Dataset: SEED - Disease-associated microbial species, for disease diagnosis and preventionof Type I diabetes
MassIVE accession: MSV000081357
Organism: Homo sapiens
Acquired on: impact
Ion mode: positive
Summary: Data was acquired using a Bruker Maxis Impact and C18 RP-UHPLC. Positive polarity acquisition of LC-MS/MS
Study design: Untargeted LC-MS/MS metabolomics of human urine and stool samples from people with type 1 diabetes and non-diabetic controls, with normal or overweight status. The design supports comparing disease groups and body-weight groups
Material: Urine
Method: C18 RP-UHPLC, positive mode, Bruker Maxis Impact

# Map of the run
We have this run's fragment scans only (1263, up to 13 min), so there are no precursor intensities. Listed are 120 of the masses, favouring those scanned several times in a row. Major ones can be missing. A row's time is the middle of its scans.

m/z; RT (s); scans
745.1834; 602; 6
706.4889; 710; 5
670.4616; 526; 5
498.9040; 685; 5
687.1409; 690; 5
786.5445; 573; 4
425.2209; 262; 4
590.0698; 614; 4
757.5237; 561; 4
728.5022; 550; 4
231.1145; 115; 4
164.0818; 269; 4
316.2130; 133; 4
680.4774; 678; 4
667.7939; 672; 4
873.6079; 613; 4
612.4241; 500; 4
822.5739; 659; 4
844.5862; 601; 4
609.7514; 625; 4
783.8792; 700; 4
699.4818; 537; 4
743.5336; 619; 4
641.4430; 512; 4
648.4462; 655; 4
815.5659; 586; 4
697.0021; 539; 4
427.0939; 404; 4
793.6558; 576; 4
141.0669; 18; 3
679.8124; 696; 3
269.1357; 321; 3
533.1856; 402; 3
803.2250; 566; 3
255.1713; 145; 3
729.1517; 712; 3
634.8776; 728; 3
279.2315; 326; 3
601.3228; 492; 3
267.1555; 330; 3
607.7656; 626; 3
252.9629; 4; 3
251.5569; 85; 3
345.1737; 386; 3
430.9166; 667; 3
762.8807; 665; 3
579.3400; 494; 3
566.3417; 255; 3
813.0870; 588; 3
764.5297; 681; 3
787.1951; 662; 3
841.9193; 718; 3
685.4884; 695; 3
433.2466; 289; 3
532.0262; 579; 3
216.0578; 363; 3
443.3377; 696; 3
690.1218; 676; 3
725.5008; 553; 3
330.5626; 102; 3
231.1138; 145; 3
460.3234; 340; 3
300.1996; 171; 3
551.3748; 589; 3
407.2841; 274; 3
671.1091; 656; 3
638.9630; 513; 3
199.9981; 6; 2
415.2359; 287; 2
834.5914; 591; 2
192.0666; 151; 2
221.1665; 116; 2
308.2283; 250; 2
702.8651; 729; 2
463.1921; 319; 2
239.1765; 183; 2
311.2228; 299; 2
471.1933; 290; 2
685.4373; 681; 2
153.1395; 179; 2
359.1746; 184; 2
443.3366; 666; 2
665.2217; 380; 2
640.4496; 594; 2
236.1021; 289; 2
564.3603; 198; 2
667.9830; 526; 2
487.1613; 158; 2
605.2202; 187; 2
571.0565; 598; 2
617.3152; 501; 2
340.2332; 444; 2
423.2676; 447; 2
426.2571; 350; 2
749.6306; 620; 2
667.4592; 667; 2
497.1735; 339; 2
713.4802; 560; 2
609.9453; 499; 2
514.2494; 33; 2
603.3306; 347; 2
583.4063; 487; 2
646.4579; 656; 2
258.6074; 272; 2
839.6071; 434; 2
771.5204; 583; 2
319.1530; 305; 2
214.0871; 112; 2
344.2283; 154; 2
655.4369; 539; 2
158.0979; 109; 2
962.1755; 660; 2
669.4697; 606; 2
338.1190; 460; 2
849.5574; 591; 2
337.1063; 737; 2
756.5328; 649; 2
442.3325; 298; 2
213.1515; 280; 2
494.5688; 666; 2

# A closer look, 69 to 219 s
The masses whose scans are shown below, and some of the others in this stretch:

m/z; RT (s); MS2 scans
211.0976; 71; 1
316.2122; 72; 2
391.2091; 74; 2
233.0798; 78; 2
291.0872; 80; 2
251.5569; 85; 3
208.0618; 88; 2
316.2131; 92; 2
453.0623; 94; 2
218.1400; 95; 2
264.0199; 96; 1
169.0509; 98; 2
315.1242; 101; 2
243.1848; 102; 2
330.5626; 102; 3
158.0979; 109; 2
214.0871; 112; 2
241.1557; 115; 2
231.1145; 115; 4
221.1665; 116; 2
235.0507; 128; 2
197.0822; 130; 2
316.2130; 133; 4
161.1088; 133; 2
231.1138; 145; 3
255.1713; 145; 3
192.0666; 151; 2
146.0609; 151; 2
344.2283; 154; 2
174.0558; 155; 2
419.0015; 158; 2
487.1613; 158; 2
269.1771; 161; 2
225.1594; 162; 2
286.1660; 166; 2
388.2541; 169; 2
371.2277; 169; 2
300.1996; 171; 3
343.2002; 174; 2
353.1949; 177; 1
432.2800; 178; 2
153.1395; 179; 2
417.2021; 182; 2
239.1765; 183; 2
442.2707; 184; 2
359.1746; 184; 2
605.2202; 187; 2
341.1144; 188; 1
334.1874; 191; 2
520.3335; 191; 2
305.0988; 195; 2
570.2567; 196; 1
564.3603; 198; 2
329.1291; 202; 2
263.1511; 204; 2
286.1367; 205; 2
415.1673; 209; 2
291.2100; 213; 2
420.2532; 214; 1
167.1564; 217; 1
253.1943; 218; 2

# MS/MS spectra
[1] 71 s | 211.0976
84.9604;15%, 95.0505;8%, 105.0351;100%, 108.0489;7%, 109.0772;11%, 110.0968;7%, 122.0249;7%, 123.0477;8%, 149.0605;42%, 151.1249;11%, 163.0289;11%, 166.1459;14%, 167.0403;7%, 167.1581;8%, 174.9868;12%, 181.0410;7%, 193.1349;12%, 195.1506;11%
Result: Tentative composition C11H15O4+. Class: Benzene and substituted derivatives.
Annotated peaks:
m/z 95.0505 C6H7O+
m/z 105.0351 C7H5O+
m/z 149.0605 C9H9O2+ loss of C2H6O2
Ranked candidates for C11H14O4 [M+H]+:
0.19 2-(2-Hydroxyethoxy)ethyl benzoate, O=C(OCCOCCO)c1ccccc1
0.81 not listed

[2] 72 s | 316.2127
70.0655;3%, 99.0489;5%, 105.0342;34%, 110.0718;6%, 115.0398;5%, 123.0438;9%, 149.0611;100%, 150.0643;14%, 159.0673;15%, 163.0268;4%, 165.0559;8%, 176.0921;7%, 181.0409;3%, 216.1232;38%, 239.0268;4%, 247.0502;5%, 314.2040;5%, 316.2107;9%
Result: [M+H]+ of C16H29NO5; a weak lead is COC(=O)CCC(=O)OCCN1C(C)(C)CC(O)CC1(C)C or something close to it.
Annotated peaks:
m/z 105.0342 C7H5O+
m/z 115.0398 C5H7O3+
m/z 123.0438 C7H7O2+
m/z 149.0611 C9H9O2+
m/z 159.0673 C7H11O4+
m/z 165.0559 C9H9O3+
m/z 176.0921 C7H14NO4+
m/z 216.1232 C10H18NO4+
Ranked candidates for C16H29NO5 [M+H]+:
0.41 COC(=O)CCC(=O)OCCN1C(C)(C)CC(O)CC1(C)C
0.07 C=C(CC(=O)OC)OOCCN1C(C)(C)CC(O)CC1(C)C
0.05 COC(=O)CCC(=O)OCCN1C(C)(C)CCC(O)C1(C)C
0.47 not listed

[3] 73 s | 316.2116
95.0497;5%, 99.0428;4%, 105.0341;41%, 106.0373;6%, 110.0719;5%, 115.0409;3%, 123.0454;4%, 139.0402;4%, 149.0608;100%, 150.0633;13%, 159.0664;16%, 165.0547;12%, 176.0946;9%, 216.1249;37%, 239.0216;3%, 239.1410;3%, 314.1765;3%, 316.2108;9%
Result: [M+H]+ of C16H29NO5; a weak lead is COC(=O)CCC(=O)OCCN1C(C)(C)CC(O)CC1(C)C or something close to it.
Annotated peaks:
m/z 95.0497 C6H7O+
m/z 99.0428 C5H7O2+
m/z 105.0341 C7H5O+
m/z 149.0608 C9H9O2+
m/z 159.0664 C7H11O4+
m/z 165.0547 C9H9O3+
m/z 176.0946 C7H14NO4+
m/z 216.1249 C10H18NO4+
m/z 316.2108 C16H30NO5+ precursor
Ranked candidates for C16H29NO5 [M+H]+:
0.41 COC(=O)CCC(=O)OCCN1C(C)(C)CC(O)CC1(C)C
0.07 C=C(CC(=O)OC)OOCCN1C(C)(C)CC(O)CC1(C)C
0.05 COC(=O)CCC(=O)OCCN1C(C)(C)CCC(O)C1(C)C
0.47 not listed

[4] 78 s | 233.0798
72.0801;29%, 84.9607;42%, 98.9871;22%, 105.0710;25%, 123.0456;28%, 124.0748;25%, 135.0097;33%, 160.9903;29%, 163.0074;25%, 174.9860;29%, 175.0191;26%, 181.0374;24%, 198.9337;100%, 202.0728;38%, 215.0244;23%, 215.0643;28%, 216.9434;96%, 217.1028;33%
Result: Likely inorganic or metal-containing ion. This scan alone may not settle the call.

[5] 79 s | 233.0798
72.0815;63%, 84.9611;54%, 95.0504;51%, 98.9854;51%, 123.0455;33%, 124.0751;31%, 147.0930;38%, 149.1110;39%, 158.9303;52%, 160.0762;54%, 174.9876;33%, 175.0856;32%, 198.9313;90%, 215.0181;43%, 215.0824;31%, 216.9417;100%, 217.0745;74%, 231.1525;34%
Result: Ion formula C11H14NaO4+; adduct and structure open. This ion alone may not settle the call. Much of the strong signal is not assigned to this ion.

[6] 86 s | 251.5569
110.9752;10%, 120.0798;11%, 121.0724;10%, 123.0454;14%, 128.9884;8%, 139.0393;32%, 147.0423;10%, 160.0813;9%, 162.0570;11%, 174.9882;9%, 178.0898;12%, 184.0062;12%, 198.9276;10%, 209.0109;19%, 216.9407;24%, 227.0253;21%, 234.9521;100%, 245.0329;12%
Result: No annotation.

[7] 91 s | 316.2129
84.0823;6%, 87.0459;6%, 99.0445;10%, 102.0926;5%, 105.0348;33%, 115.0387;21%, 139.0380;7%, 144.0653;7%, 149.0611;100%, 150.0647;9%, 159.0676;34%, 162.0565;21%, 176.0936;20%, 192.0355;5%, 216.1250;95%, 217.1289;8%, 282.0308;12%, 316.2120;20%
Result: [M+H]+ of C16H29NO5; a weak lead is COC(=O)CCC(=O)OCCN1C(C)(C)CC(O)CC1(C)C or something close to it.
Annotated peaks:
m/z 84.0823 C5H10N+
m/z 87.0459 C4H7O2+
m/z 99.0445 C5H7O2+
m/z 102.0926 C5H12NO+
m/z 105.0348 C7H5O+
m/z 115.0387 C5H7O3+
m/z 139.0380 C7H7O3+
m/z 144.0653 C6H10NO3+
m/z 149.0611 C9H9O2+
m/z 159.0676 C7H11O4+
m/z 162.0565 C9H8NO2+
m/z 176.0936 C7H14NO4+
m/z 216.1250 C10H18NO4+
m/z 316.2120 C16H30NO5+ precursor
Ranked candidates for C16H29NO5 [M+H]+:
0.41 COC(=O)CCC(=O)OCCN1C(C)(C)CC(O)CC1(C)C
0.07 C=C(CC(=O)OC)OOCCN1C(C)(C)CC(O)CC1(C)C
0.05 COC(=O)CCC(=O)OCCN1C(C)(C)CCC(O)C1(C)C
0.47 not listed

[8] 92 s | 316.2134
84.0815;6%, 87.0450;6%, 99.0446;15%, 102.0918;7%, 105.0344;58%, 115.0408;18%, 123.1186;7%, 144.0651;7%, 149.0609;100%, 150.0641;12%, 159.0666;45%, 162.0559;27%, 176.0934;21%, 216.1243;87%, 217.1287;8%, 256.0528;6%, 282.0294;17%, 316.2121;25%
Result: [M+H]+ of C16H29NO5; a weak lead is COC(=O)CCC(=O)OCCN1C(C)(C)CC(O)CC1(C)C or something close to it.
Annotated peaks:
m/z 84.0815 C5H10N+
m/z 87.0450 C4H7O2+
m/z 99.0446 C5H7O2+
m/z 102.0918 C5H12NO+
m/z 105.0344 C7H5O+
m/z 115.0408 C5H7O3+
m/z 123.1186 C9H15+
m/z 144.0651 C6H10NO3+
m/z 149.0609 C9H9O2+
m/z 159.0666 C7H11O4+
m/z 162.0559 C9H8NO2+
m/z 176.0934 C7H14NO4+
m/z 216.1243 C10H18NO4+
m/z 316.2121 C16H30NO5+ precursor
Ranked candidates for C16H29NO5 [M+H]+:
0.41 COC(=O)CCC(=O)OCCN1C(C)(C)CC(O)CC1(C)C
0.07 C=C(CC(=O)OC)OOCCN1C(C)(C)CC(O)CC1(C)C
0.05 COC(=O)CCC(=O)OCCN1C(C)(C)CCC(O)C1(C)C
0.47 not listed

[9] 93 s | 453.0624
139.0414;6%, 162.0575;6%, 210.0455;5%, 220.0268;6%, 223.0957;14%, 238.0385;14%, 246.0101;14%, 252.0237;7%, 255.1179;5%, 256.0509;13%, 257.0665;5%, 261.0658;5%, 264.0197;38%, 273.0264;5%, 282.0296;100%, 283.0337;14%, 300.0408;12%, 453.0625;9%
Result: Tentative formulas, best first: C18H17N2O10S+ 0.25.

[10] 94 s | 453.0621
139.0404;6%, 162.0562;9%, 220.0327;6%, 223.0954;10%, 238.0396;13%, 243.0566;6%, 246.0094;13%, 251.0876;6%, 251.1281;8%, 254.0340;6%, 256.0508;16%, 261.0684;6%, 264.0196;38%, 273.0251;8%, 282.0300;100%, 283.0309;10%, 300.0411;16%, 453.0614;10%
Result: Tentative formulas, best first: C18H17N2O10S+ 0.20.

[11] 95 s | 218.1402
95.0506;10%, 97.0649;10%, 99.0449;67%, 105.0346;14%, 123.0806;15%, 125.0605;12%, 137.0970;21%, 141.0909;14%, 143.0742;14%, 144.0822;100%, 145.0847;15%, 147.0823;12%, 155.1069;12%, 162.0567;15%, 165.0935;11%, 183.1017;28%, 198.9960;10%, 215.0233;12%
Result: C10H20NO4+; most likely C10H16O4 as [M+NH4]+. No structure assigned.
Annotated peaks:
m/z 95.0506 C6H7O+
m/z 97.0649 C6H9O+
m/z 99.0449 C5H7O2+
m/z 105.0346 C7H5O+
m/z 123.0806 C8H11O+
m/z 125.0605 C7H9O2+
m/z 137.0970 C9H13O+
m/z 141.0909 C8H13O2+ loss of C2H7NO2
m/z 147.0823 C10H11O+
m/z 155.1069 C9H15O2+ loss of CH5NO2
m/z 165.0935 C10H13O2+ loss of 2 H2O + NH3
m/z 183.1017 C10H15O3+ loss of H2O + NH3
Ranked candidates for C10H16O4 [M+NH4]+:
0.32 6,9-dioxo-decanoic acid, CC(=O)CCC(=O)CCCCC(=O)O
0.03 4-acetyl-4-hydroxyoctane-2,7-dione, CC(=O)CCC(O)(CC(C)=O)C(C)=O
0.65 not listed

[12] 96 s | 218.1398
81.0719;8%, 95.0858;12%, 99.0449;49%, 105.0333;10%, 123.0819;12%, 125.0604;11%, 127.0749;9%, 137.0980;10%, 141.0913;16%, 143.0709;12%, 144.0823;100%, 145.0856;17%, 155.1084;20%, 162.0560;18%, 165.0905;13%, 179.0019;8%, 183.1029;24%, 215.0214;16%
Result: C10H20NO4+; most likely C10H16O4 as [M+NH4]+. No structure assigned.
Annotated peaks:
m/z 81.0719 C6H9+
m/z 95.0858 C7H11+
m/z 99.0449 C5H7O2+
m/z 105.0333 C7H5O+
m/z 123.0819 C8H11O+
m/z 125.0604 C7H9O2+
m/z 127.0749 C7H11O2+ loss of C3H9NO2
m/z 137.0980 C9H13O+
m/z 141.0913 C8H13O2+ loss of C2H7NO2
m/z 143.0709 C7H11O3+ loss of C3H9NO
m/z 155.1084 C9H15O2+ loss of CH5NO2
m/z 165.0905 C10H13O2+ loss of 2 H2O + NH3
m/z 183.1029 C10H15O3+ loss of H2O + NH3
Ranked candidates for C10H16O4 [M+NH4]+:
0.32 6,9-dioxo-decanoic acid, CC(=O)CCC(=O)CCCCC(=O)O
0.03 4-acetyl-4-hydroxyoctane-2,7-dione, CC(=O)CCC(O)(CC(C)=O)C(C)=O
0.65 not listed

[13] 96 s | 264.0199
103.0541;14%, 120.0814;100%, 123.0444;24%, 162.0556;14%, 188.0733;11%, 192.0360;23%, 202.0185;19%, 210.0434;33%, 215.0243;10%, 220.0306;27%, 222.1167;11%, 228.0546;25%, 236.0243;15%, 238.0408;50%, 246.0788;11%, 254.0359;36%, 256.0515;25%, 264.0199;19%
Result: Neutral losses: CO to 236.0243, CO2 to 220.0306.

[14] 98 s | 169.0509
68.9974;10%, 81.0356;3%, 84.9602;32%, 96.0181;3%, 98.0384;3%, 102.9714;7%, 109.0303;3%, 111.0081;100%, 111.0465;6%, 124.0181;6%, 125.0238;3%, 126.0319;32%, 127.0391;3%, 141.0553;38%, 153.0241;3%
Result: [M+H]+ of C8H8O4; best candidate, uncertain: 2,6-Dimethoxyquinone, COC1=CC(=O)C=C(OC)C1=O. Class: Organooxygen compounds.
Annotated peaks:
m/z 68.9974 C3HO2+
m/z 111.0081 C5H3O3+ loss of C3H6O
m/z 111.0465 C6H7O2+ loss of C2H2O2
m/z 141.0553 C7H9O3+ loss of CO
Ranked candidates for C8H8O4 [M+H]+:
0.60 2,6-Dimethoxyquinone, COC1=CC(=O)C=C(OC)C1=O
0.14 2,5-Dimethoxy-1,4-benzoquinone, COC1=CC(=O)C(OC)=CC1=O
0.05 4,5-dimethoxycyclohexa-3,5-diene-1,2-dione, COC1=CC(=O)C(=O)C=C1OC
0.04 3,5-dimethoxycyclohexa-3,5-diene-1,2-dione, COC1=CC(=O)C(=O)C(OC)=C1
0.17 not listed

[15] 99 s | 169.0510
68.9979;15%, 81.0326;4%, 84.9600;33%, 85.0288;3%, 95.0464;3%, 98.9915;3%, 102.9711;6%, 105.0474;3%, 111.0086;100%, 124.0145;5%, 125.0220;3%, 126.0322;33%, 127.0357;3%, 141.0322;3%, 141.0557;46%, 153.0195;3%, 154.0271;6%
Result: [M+H]+ of C8H8O4; best candidate, uncertain: 2,6-Dimethoxyquinone, COC1=CC(=O)C=C(OC)C1=O. Class: Organooxygen compounds.
Annotated peaks:
m/z 68.9979 C3HO2+
m/z 111.0086 C5H3O3+ loss of C3H6O
m/z 141.0557 C7H9O3+ loss of CO
Ranked candidates for C8H8O4 [M+H]+:
0.59 2,6-Dimethoxyquinone, COC1=CC(=O)C=C(OC)C1=O
0.14 2,5-Dimethoxy-1,4-benzoquinone, COC1=CC(=O)C(OC)=CC1=O
0.05 4,5-dimethoxycyclohexa-3,5-diene-1,2-dione, COC1=CC(=O)C(=O)C=C1OC
0.04 3,5-dimethoxycyclohexa-3,5-diene-1,2-dione, COC1=CC(=O)C(=O)C(OC)=C1
0.18 not listed

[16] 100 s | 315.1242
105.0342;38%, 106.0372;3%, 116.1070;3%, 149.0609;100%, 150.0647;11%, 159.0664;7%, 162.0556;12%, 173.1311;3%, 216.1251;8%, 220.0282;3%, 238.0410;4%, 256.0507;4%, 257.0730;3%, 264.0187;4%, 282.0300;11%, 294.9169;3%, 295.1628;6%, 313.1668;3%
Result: Likely Diethylene glycol dibenzoate, O=C(OCCOCCOC(=O)c1ccccc1)c1ccccc1 (C18H18O5, [M+H]+).
Annotated peaks:
m/z 105.0342 C7H5O+ benzoyl
m/z 149.0609 C9H9O2+ (*CCOC(=O)c1ccccc1)
m/z 159.0664 C7H11O4+
Ranked candidates for C18H18O5 [M+H]+:
0.82 Diethylene glycol dibenzoate, O=C(OCCOCCOC(=O)c1ccccc1)c1ccccc1
0.18 not listed

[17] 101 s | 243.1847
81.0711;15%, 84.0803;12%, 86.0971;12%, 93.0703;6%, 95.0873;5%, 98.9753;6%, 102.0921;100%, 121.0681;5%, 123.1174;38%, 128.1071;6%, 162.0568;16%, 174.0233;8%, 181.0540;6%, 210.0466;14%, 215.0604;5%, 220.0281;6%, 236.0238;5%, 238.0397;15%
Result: Small ions: 95.0873 C7H11+, 86.0971 C5H12N+, 84.0803 C5H10N+, 81.0711 C6H9+.

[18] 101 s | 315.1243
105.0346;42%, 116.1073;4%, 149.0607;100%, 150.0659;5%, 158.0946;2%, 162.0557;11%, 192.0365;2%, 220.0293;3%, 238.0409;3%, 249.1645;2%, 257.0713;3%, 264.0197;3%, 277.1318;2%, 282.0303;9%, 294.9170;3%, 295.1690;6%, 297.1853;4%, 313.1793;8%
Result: Likely Diethylene glycol dibenzoate, O=C(OCCOCCOC(=O)c1ccccc1)c1ccccc1 (C18H18O5, [M+H]+). This scan alone may not settle the call.
Annotated peaks:
m/z 105.0346 C7H5O+ benzoyl
m/z 149.0607 C9H9O2+ (*CCOC(=O)c1ccccc1)
Ranked candidates for C18H18O5 [M+H]+:
0.76 Diethylene glycol dibenzoate, O=C(OCCOCCOC(=O)c1ccccc1)c1ccccc1
0.24 not listed

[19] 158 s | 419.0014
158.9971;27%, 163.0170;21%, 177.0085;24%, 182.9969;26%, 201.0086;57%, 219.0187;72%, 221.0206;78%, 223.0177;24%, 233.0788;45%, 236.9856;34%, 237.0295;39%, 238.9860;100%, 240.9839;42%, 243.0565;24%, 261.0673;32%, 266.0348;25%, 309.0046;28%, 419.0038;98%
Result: Tentative composition C12H19Cl3NaO8+. This scan alone may not settle the call.
Annotated peaks:
m/z 223.0177 C11H8ClO3+
m/z 240.9839 C11H7Cl2O2+
m/z 243.0565 C9H17Cl2O3+
m/z 261.0673 C9H19Cl2O4+
m/z 309.0046 C9H16Cl3O5+
m/z 419.0038 C12H19Cl3NaO8+ precursor
Ranked candidates for C12H19Cl3O8 [M+Na]+:
0.22 Sucralose, OCC1OC(OC2(CCl)OC(CCl)C(O)C2O)C(O)C(O)C1Cl
0.07 OCC1(OC2OC(CCl)C(Cl)C(O)C2O)OC(CCl)C(O)C1O
0.05 OCC1OC(CCl)(OC2OC(CCl)C(Cl)C(O)C2O)C(O)C1O
0.05 OC1C(CCl)OC(OC2(CCl)OC(CCl)C(O)C2O)C(O)C1O
0.61 not listed

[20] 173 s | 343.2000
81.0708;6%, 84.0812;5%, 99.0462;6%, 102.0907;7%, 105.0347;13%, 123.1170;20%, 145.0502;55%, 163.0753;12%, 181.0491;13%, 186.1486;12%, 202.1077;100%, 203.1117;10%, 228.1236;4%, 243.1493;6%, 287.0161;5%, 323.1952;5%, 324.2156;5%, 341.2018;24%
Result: Small ions: 99.0462 C5H7O2+, 84.0812 C5H10N+.

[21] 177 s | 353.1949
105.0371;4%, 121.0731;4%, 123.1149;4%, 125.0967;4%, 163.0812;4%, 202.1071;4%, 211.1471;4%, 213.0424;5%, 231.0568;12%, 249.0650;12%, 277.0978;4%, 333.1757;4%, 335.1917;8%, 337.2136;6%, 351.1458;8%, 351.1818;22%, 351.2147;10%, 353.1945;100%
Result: Unassigned.

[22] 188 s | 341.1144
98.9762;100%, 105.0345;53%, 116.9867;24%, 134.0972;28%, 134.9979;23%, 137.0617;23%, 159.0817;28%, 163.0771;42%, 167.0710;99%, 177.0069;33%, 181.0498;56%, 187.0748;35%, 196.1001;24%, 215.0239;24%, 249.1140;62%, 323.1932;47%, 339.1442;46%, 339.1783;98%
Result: Not annotated.

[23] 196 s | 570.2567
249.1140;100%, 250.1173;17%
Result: Likely Lyoniside, COc1cc(C2c3c(cc(OC)c(O)c3OC)CC(CO)C2COC2OCC(O)C(O)C2O)cc(OC)c1O or a close isomer (C27H36O12, [M+NH4]+). This ion alone may not settle the call.
Annotated peaks:
m/z 249.1140 C14H17O4+

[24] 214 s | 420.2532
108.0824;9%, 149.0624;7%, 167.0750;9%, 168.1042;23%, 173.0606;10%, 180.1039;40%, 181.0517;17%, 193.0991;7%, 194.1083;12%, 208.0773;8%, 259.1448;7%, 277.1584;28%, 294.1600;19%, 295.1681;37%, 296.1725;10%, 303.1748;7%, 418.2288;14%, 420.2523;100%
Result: Small ions: 108.0824 C7H10N+. Tentative formulas, best first: C19H38N3O5S+ 0.21; C22H34N3O5+ 0.14.

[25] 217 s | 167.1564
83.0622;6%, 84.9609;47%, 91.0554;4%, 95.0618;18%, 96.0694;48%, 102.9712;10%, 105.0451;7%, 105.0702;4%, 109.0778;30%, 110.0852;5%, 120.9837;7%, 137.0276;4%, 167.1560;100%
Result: Small ions: 109.0778 C6H9N2+, 95.0618 C5H7N2+, 83.0622 C4H7N2+.

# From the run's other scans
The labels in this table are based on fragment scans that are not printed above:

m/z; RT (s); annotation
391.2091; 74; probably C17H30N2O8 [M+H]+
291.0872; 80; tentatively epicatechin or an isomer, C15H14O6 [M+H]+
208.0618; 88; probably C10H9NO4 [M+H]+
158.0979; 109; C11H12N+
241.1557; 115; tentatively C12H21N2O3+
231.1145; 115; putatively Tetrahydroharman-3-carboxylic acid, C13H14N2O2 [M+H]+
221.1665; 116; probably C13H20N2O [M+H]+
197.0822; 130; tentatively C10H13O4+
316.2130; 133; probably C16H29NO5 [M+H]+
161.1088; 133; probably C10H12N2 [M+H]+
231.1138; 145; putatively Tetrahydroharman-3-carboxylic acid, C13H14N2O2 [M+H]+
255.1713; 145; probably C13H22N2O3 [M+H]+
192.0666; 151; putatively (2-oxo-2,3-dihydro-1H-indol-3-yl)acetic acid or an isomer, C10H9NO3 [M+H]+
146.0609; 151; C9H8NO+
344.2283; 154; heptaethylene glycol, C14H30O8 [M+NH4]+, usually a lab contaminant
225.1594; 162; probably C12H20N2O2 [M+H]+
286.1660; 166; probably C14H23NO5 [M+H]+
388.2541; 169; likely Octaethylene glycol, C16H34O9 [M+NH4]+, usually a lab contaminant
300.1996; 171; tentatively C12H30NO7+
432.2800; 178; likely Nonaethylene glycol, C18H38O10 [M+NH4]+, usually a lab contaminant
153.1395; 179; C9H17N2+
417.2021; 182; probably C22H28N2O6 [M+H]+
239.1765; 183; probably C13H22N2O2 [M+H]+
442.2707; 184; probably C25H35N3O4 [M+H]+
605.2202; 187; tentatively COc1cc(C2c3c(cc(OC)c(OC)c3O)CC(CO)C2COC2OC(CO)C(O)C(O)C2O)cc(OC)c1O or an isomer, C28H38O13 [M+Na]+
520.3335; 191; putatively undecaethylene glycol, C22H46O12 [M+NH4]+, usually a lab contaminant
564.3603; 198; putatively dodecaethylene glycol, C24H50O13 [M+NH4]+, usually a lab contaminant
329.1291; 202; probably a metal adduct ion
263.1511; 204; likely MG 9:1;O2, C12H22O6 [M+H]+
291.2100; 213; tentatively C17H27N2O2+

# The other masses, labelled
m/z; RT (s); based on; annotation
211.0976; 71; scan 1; tentatively C11H15O4+
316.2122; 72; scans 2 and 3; tentatively COC(=O)CCC(=O)OCCN1C(C)(C)CC(O)CC1(C)C or an isomer, C16H29NO5 [M+H]+, usually a lab contaminant
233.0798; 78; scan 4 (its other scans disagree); probably an inorganic or metal-containing ion
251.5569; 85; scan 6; unassigned
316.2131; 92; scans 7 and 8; tentatively COC(=O)CCC(=O)OCCN1C(C)(C)CC(O)CC1(C)C or an isomer, C16H29NO5 [M+H]+, usually a lab contaminant
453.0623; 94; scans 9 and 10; unassigned
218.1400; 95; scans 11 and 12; probably C10H16O4 [M+NH4]+
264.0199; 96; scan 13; unassigned
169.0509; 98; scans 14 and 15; tentatively 2,6-Dimethoxyquinone, C8H8O4 [M+H]+
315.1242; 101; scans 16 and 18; likely Diethylene glycol dibenzoate, C18H18O5 [M+H]+, usually a lab contaminant
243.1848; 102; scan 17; unassigned
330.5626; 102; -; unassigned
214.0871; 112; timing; probably [M+H-NH3]+ of the molecule that gives 231.1145 (putatively Tetrahydroharman-3-carboxylic acid)
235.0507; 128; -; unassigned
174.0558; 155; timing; probably [M+H-H2O]+ of the molecule that gives 192.0666 (putatively (2-oxo-2,3-dihydro-1H-indol-3-yl)acetic acid or an isomer)
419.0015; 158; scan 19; tentatively C12H19Cl3NaO8+
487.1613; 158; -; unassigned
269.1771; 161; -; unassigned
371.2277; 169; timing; probably [M+H]+ of the molecule that gives 388.2541 (likely Octaethylene glycol), usually a lab contaminant
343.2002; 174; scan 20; unassigned
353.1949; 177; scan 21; unassigned
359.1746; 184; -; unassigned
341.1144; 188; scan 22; unassigned
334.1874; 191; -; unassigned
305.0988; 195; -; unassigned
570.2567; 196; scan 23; likely Lyoniside or an isomer, C27H36O12 [M+NH4]+
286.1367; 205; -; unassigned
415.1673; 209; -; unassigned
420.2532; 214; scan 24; unassigned
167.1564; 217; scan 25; unassigned
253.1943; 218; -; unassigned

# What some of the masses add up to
- At 115 s, 2 masses probably come from one molecule, putatively Tetrahydroharman-3-carboxylic acid (C13H14N2O2): 231.1145 [M+H]+ and 214.0871 [M+H-NH3]+.
- At 151 s, 2 masses probably come from one molecule, putatively (2-oxo-2,3-dihydro-1H-indol-3-yl)acetic acid or an isomer (C10H9NO3): 192.0666 [M+H]+ and 174.0558 [M+H-H2O]+.
- At 169 s, 2 masses probably come from one molecule, likely Octaethylene glycol (C16H34O9), usually a lab contaminant: 388.2541 [M+NH4]+ and 371.2277 [M+H]+.